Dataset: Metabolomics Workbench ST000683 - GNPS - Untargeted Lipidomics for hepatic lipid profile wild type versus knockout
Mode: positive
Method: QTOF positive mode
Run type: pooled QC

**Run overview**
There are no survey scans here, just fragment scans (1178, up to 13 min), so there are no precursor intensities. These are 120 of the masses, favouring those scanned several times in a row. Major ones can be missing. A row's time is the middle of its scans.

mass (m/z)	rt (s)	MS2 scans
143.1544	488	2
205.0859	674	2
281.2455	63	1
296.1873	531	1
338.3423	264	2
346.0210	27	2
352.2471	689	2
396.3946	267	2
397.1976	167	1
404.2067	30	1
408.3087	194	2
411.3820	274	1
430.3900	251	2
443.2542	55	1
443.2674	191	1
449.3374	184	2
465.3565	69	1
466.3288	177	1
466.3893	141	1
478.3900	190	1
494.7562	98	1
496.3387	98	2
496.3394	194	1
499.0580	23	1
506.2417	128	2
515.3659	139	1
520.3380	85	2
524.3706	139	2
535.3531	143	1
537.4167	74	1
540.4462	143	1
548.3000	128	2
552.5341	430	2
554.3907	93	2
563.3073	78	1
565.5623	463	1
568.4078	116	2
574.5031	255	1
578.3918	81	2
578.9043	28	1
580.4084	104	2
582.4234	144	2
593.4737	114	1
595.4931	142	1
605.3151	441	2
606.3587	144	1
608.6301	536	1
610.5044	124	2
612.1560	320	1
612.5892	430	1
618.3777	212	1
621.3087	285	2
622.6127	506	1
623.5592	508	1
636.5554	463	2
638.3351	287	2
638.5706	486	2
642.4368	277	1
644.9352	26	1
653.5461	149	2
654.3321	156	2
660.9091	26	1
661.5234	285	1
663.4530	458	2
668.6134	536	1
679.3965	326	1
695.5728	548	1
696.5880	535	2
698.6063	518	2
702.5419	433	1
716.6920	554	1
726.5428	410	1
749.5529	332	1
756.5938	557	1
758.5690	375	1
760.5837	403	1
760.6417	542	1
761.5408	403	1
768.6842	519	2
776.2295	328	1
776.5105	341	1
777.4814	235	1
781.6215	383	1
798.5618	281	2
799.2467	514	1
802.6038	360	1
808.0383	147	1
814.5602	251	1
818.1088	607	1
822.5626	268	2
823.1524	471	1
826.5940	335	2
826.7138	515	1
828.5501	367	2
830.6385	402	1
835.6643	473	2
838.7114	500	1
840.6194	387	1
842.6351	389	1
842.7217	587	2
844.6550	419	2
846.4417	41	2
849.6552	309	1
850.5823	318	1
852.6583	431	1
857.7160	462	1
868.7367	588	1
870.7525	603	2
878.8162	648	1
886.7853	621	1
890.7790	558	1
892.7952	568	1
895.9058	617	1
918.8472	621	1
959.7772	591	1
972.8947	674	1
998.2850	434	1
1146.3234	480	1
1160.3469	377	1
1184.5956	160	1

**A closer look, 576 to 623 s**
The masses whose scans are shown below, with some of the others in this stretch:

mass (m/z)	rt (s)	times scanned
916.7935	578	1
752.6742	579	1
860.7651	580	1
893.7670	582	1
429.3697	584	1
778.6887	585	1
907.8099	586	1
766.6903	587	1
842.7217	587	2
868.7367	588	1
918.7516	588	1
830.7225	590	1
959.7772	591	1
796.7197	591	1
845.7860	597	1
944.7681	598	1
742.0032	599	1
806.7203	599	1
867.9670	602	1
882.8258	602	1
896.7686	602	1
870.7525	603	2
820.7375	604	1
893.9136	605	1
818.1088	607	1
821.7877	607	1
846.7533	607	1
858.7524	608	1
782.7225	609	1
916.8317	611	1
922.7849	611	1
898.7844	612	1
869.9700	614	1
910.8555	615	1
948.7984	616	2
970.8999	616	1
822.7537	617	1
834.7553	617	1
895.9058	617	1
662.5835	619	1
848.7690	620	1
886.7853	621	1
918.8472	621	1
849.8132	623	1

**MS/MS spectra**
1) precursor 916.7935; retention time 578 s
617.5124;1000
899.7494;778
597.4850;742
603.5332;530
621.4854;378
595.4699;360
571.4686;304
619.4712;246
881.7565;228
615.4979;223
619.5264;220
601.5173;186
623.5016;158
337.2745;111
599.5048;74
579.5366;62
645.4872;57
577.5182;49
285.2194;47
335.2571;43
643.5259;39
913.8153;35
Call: C57H106NO7+; most likely C57H102O7 as [M+NH4]+. No structure assigned. Likely class: Glycerolipids.
Peak formulas, by exact mass: 881.7565: C57H101O6+ (H2O + NH3 lost); 619.5264: C39H71O5+; 617.5124: C39H69O5+; 615.4979: C39H67O5+; 603.5332: C39H71O4+; 601.5173: C39H69O4+; 599.5048: C39H67O4+; 579.5366: C37H71O4+; 577.5182: C37H69O4+; 571.4686: C37H63O4+; 337.2745: C21H37O3+; 335.2571: C21H35O3+

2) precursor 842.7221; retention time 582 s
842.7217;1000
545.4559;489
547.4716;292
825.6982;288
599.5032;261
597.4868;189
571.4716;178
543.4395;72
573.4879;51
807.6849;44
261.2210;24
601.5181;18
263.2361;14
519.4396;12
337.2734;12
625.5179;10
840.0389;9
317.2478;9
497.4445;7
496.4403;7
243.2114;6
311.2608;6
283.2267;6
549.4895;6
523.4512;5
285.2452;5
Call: Lipid: TG 50:5 (C53H92O6, [M+NH4]+).
Peak formulas, by exact mass: 842.7217: C53H96NO6+ precursor; 825.6982: C53H93O6+ (NH3 lost); 807.6849: C53H91O5+ (H2O + NH3 lost); 599.5032: C39H67O4+; 597.4868: C39H65O4+; 573.4879: C37H65O4+; 571.4716: C37H63O4+; 547.4716: C35H63O4+; 545.4559: C35H61O4+; 543.4395: C35H59O4+; 261.2210: C18H29O+

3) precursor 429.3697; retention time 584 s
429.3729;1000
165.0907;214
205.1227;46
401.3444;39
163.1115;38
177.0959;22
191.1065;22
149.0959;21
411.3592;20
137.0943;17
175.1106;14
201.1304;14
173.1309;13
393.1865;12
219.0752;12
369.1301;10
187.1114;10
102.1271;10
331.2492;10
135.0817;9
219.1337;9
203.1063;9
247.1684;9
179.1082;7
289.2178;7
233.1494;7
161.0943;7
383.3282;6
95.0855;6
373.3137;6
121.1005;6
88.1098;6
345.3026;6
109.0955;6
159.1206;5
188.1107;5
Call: Ranked ion formulas (unconfirmed): C29H49O2+ 0.61; C24H49N2O4+ 0.28. Under C29H49O2+: fragment formulas: 247.1684 C16H23O2+, 205.1227 C13H17O2+, 203.1063 C13H15O2+, 191.1065 C12H15O2+, 187.1114 C13H15O+, 165.0907 C10H13O2+, 163.1115 C11H15O+, 149.0959 C10H13O+.

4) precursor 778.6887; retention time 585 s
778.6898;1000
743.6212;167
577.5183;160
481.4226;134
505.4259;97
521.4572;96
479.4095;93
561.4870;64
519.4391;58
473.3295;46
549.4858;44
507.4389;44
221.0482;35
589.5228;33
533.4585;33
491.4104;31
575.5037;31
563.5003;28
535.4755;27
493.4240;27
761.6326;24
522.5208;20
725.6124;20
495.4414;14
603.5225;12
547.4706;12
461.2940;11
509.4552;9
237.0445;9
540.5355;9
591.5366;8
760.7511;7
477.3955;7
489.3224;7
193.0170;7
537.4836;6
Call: Ion formula C48H92NO6+; adduct and structure open. Likely class: Glycerolipids.
Peak formulas, by exact mass: 778.6898: C48H92NO6+ precursor; 591.5366: C38H71O4+ (C10H21NO2 lost); 577.5183: C37H69O4+; 575.5037: C37H67O4+; 563.5003: C36H67O4+; 561.4870: C36H65O4+; 549.4858: C35H65O4+; 547.4706: C35H63O4+; 540.5355: C34H70NO3+; 533.4585: C34H61O4+; 521.4572: C33H61O4+; 519.4391: C33H59O4+; 509.4552: C32H61O4+; 507.4389: C32H59O4+; 505.4259: C32H57O4+; 495.4414: C31H59O4+; 493.4240: C31H57O4+; 491.4104: C31H55O4+; 481.4226: C30H57O4+; 479.4095: C30H55O4+

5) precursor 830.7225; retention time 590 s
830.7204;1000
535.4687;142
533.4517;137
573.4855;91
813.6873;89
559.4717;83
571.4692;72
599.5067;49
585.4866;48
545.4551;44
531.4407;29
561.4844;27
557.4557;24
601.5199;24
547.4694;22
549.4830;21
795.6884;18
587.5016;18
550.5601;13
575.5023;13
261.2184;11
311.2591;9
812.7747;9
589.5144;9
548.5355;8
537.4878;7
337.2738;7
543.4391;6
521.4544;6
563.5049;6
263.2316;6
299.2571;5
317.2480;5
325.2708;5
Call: Ion formula C52H96NO6+; adduct and structure open. Likely class: Glycerolipids.
Peak formulas, by exact mass: 830.7204: C52H96NO6+ precursor; 795.6884: C52H91O5+ (H2O + NH3 lost); 601.5199: C39H69O4+; 599.5067: C39H67O4+; 587.5016: C38H67O4+; 585.4866: C38H65O4+; 575.5023: C37H67O4+; 573.4855: C37H65O4+; 571.4692: C37H63O4+; 561.4844: C36H65O4+; 559.4717: C36H63O4+; 557.4557: C36H61O4+; 547.4694: C35H63O4+; 545.4551: C35H61O4+; 543.4391: C35H59O4+; 537.4878: C34H65O4+; 531.4407: C34H59O4+; 521.4544: C33H61O4+; 337.2738: C21H37O3+; 311.2591: C19H35O3+

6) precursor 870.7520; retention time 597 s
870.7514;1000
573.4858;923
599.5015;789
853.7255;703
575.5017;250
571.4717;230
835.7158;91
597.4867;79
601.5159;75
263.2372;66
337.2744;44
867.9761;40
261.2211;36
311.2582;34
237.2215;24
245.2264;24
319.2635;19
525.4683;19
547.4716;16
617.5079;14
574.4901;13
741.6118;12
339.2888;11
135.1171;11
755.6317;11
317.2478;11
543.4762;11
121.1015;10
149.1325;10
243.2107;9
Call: Lipid: TG 52:5 (C55H96O6, [M+NH4]+). Only the total of carbons and double bonds is known.
Peak formulas, by exact mass: 870.7514: C55H100NO6+ precursor; 853.7255: C55H97O6+ (NH3 lost); 835.7158: C55H95O5+ (H2O + NH3 lost); 601.5159: C39H69O4+; 599.5015: C39H67O4+; 597.4867: C39H65O4+; 575.5017: C37H67O4+; 573.4858: C37H65O4+; 571.4717: C37H63O4+; 337.2744: C21H37O3+; 263.2372: C18H31O+

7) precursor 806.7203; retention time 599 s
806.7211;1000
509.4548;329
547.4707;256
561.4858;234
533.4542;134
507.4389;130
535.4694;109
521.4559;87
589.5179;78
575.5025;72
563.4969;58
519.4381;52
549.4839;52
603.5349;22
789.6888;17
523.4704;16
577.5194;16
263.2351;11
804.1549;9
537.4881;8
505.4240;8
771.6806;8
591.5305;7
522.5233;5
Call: triacylglycerol; TG 47:2; C50H92O6; [M+NH4]+.
Peak formulas, by exact mass: 806.7211: C50H96NO6+ precursor; 603.5349: C39H71O4+; 589.5179: C38H69O4+; 577.5194: C37H69O4+; 575.5025: C37H67O4+; 561.4858: C36H65O4+; 547.4707: C35H63O4+; 535.4694: C34H63O4+; 533.4542: C34H61O4+; 523.4704: C33H63O4+; 521.4559: C33H61O4+; 519.4381: C33H59O4+; 509.4548: C32H61O4+; 507.4389: C32H59O4+

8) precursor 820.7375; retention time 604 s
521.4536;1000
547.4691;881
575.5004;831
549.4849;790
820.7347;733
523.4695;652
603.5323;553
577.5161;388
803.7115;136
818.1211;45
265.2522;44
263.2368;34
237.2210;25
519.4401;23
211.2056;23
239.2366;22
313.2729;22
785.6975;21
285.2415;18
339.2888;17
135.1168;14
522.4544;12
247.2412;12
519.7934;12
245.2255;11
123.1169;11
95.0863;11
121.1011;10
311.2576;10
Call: [M+NH4]+ of TG 48:2, C51H94O6 (rule-based lipid annotation). Only the total of carbons and double bonds is known.
Peak formulas, by exact mass: 820.7347: C51H98NO6+ precursor; 803.7115: C51H95O6+ (NH3 lost); 603.5323: C39H71O4+; 577.5161: C37H69O4+; 575.5004: C37H67O4+; 549.4849: C35H65O4+; 547.4691: C35H63O4+; 523.4695: C33H63O4+; 521.4536: C33H61O4+; 265.2522: C18H33O+

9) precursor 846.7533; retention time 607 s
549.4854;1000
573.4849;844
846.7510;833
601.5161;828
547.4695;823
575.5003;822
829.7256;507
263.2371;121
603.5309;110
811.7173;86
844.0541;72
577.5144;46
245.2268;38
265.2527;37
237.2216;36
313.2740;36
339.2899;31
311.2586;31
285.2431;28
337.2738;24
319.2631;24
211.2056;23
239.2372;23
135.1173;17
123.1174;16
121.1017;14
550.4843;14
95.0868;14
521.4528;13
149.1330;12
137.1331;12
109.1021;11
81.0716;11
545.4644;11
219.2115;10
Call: triacylglycerol; TG 50:3; C53H96O6; [M+NH4]+. Only the total of carbons and double bonds is known.
Peak formulas, by exact mass: 846.7510: C53H100NO6+ precursor; 829.7256: C53H97O6+ (NH3 lost); 811.7173: C53H95O5+ (H2O + NH3 lost); 601.5161: C39H69O4+; 575.5003: C37H67O4+; 573.4849: C37H65O4+; 549.4854: C35H65O4+; 547.4695: C35H63O4+; 263.2371: C18H31O+

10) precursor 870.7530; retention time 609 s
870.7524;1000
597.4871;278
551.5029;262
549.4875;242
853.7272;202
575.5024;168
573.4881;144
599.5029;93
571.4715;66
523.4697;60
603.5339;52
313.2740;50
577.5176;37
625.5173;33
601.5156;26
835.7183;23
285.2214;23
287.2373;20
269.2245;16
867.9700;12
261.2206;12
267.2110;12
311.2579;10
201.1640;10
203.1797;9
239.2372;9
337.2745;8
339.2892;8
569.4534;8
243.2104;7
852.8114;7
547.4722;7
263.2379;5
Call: Level 3: TG 52:5 | C55H96O6 | [M+NH4]+. Sum composition; the individual chains are not resolved.
Peak formulas, by exact mass: 870.7524: C55H100NO6+ precursor; 853.7272: C55H97O6+ (NH3 lost); 835.7183: C55H95O5+ (H2O + NH3 lost); 625.5173: C41H69O4+; 603.5339: C39H71O4+; 601.5156: C39H69O4+; 599.5029: C39H67O4+; 597.4871: C39H65O4+; 577.5176: C37H69O4+; 575.5024: C37H67O4+; 573.4881: C37H65O4+; 571.4715: C37H63O4+; 551.5029: C35H67O4+; 549.4875: C35H65O4+; 523.4697: C33H63O4+; 313.2740: C19H37O3+; 287.2373: C20H31O+; 285.2214: C20H29O+; 267.2110: C20H27+; 261.2206: C18H29O+

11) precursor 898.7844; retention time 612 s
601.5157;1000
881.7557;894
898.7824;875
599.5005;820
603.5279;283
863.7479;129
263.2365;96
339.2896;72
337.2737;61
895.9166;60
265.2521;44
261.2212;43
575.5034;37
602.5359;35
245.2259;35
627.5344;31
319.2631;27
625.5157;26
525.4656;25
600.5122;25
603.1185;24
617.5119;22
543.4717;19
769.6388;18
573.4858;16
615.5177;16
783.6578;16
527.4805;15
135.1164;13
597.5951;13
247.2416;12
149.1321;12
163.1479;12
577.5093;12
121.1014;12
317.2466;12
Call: Level 3: TG 54:5 | C57H100O6 | [M+NH4]+.
Peak formulas, by exact mass: 898.7824: C57H104NO6+ precursor; 881.7557: C57H101O6+ (NH3 lost); 863.7479: C57H99O5+ (H2O + NH3 lost); 601.5157: C39H69O4+; 599.5005: C39H67O4+; 339.2896: C21H39O3+; 337.2737: C21H37O3+; 265.2521: C18H33O+; 263.2365: C18H31O+; 261.2212: C18H29O+

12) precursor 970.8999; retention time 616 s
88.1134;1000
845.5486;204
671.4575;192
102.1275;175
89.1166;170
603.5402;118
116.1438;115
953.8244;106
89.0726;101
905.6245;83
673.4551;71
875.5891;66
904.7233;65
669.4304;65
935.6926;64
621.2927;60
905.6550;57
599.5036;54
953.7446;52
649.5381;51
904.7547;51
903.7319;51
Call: By mass alone: 116.1438 C7H18N+, 102.1275 C6H16N+.

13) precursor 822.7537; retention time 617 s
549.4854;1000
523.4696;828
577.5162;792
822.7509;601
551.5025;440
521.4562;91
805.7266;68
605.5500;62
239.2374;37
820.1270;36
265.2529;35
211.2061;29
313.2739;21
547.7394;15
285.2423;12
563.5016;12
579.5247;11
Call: Lipid: TG 48:1 (C51H96O6, [M+NH4]+).
Peak formulas, by exact mass: 822.7509: C51H100NO6+ precursor; 805.7266: C51H97O6+ (NH3 lost); 605.5500: C39H73O4+; 577.5162: C37H69O4+; 551.5025: C35H67O4+; 549.4854: C35H65O4+; 523.4696: C33H63O4+; 521.4562: C33H61O4+

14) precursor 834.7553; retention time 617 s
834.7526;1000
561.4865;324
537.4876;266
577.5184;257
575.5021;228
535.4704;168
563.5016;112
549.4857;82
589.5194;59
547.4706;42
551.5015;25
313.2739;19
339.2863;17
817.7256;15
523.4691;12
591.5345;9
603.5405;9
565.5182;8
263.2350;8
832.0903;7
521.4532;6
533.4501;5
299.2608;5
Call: Level 3: TG 49:2 | C52H96O6 | [M+NH4]+. Sum composition; the individual chains are not resolved.
Peak formulas, by exact mass: 834.7526: C52H100NO6+ precursor; 817.7256: C52H97O6+ (NH3 lost); 589.5194: C38H69O4+; 577.5184: C37H69O4+; 575.5021: C37H67O4+; 563.5016: C36H67O4+; 561.4865: C36H65O4+; 551.5015: C35H67O4+; 549.4857: C35H65O4+; 547.4706: C35H63O4+; 537.4876: C34H65O4+; 535.4704: C34H63O4+; 313.2739: C19H37O3+

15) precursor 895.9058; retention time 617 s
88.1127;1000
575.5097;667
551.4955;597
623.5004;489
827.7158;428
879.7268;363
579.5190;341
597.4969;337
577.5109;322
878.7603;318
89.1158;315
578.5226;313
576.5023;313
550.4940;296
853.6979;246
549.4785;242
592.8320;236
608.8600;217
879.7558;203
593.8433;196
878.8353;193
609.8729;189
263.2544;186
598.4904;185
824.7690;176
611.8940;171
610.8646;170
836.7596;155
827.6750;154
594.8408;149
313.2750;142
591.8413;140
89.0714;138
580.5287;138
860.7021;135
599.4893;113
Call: By mass alone: 89.0714 C3H9N2O+, 88.1127 C5H14N+.

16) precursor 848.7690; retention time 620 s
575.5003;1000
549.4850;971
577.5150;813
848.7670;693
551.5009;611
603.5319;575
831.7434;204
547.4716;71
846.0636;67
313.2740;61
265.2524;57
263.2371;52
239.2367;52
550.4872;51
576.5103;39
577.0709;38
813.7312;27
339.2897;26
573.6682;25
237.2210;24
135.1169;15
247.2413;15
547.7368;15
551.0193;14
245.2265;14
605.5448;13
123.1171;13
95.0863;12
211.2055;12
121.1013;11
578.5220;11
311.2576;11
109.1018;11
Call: [M+NH4]+ of TG 50:2, C53H98O6 (rule-based lipid annotation).
Peak formulas, by exact mass: 848.7670: C53H102NO6+ precursor; 831.7434: C53H99O6+ (NH3 lost); 603.5319: C39H71O4+; 575.5003: C37H67O4+; 551.5009: C35H67O4+; 549.4850: C35H65O4+; 547.4716: C35H63O4+; 313.2740: C19H37O3+; 265.2524: C18H33O+; 263.2371: C18H31O+; 239.2367: C16H31O+

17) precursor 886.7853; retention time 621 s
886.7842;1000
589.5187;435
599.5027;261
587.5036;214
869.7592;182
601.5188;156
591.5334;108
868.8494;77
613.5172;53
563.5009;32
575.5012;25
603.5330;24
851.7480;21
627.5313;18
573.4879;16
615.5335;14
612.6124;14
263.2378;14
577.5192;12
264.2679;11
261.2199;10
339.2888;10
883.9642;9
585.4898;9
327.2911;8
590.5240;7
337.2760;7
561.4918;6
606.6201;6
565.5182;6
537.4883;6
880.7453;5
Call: Level 3: TG 53:4 | C56H100O6 | [M+NH4]+. Only the total of carbons and double bonds is known.
Peak formulas, by exact mass: 886.7842: C56H104NO6+ precursor; 869.7592: C56H101O6+ (NH3 lost); 851.7480: C56H99O5+ (H2O + NH3 lost); 627.5313: C41H71O4+; 613.5172: C40H69O4+; 603.5330: C39H71O4+; 601.5188: C39H69O4+; 599.5027: C39H67O4+; 591.5334: C38H71O4+; 589.5187: C38H69O4+; 587.5036: C38H67O4+; 575.5012: C37H67O4+; 563.5009: C36H67O4+

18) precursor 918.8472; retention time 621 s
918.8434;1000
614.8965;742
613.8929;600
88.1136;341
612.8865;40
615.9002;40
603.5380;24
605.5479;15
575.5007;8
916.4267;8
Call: Ion formula probably C58H112NO6+.

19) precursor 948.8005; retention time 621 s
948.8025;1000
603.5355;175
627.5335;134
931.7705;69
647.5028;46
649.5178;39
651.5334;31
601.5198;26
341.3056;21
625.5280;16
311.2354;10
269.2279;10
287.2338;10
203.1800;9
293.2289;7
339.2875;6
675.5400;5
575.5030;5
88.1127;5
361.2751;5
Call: Lipid: TG 58:8 (C61H102O6, [M+NH4]+).
Peak formulas, by exact mass: 948.8025: C61H106NO6+ precursor; 931.7705: C61H103O6+ (NH3 lost); 651.5334: C43H71O4+; 649.5178: C43H69O4+; 647.5028: C43H67O4+; 627.5335: C41H71O4+; 603.5355: C39H71O4+; 601.5198: C39H69O4+; 341.3056: C21H41O3+; 311.2354: C22H31O+; 269.2279: C20H29+; 203.1800: C15H23+

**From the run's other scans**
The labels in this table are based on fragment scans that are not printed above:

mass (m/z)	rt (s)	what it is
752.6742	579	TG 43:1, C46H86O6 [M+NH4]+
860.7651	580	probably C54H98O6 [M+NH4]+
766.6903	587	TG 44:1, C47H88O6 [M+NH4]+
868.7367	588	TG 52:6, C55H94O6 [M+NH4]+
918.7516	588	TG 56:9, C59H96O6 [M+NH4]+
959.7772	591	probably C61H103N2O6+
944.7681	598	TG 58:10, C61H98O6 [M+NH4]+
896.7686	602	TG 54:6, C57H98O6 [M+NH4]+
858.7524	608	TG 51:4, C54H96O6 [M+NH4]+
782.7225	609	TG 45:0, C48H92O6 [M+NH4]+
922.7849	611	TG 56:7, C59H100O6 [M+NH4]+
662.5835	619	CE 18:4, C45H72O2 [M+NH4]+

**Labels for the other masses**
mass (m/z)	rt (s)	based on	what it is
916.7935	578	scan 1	probably C57H102O7 [M+NH4]+
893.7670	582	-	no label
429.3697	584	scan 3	no label
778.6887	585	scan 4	C48H92NO6+
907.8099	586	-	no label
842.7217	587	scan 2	TG 50:5, C53H92O6 [M+NH4]+
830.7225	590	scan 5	C52H96NO6+
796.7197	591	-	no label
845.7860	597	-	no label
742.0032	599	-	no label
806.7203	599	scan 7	TG 47:2, C50H92O6 [M+NH4]+
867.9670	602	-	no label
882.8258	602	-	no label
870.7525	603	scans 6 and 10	TG 52:5, C55H96O6 [M+NH4]+
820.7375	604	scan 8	TG 48:2, C51H94O6 [M+NH4]+
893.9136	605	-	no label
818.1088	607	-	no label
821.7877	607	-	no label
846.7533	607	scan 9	TG 50:3, C53H96O6 [M+NH4]+
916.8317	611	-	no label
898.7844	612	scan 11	TG 54:5, C57H100O6 [M+NH4]+
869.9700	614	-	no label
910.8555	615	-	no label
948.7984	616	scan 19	TG 58:8, C61H102O6 [M+NH4]+
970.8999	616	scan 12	no label
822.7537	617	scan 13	TG 48:1, C51H96O6 [M+NH4]+
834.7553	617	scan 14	TG 49:2, C52H96O6 [M+NH4]+
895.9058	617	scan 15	no label
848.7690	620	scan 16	TG 50:2, C53H98O6 [M+NH4]+
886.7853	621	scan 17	TG 53:4, C56H100O6 [M+NH4]+
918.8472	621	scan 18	tentatively C58H112NO6+
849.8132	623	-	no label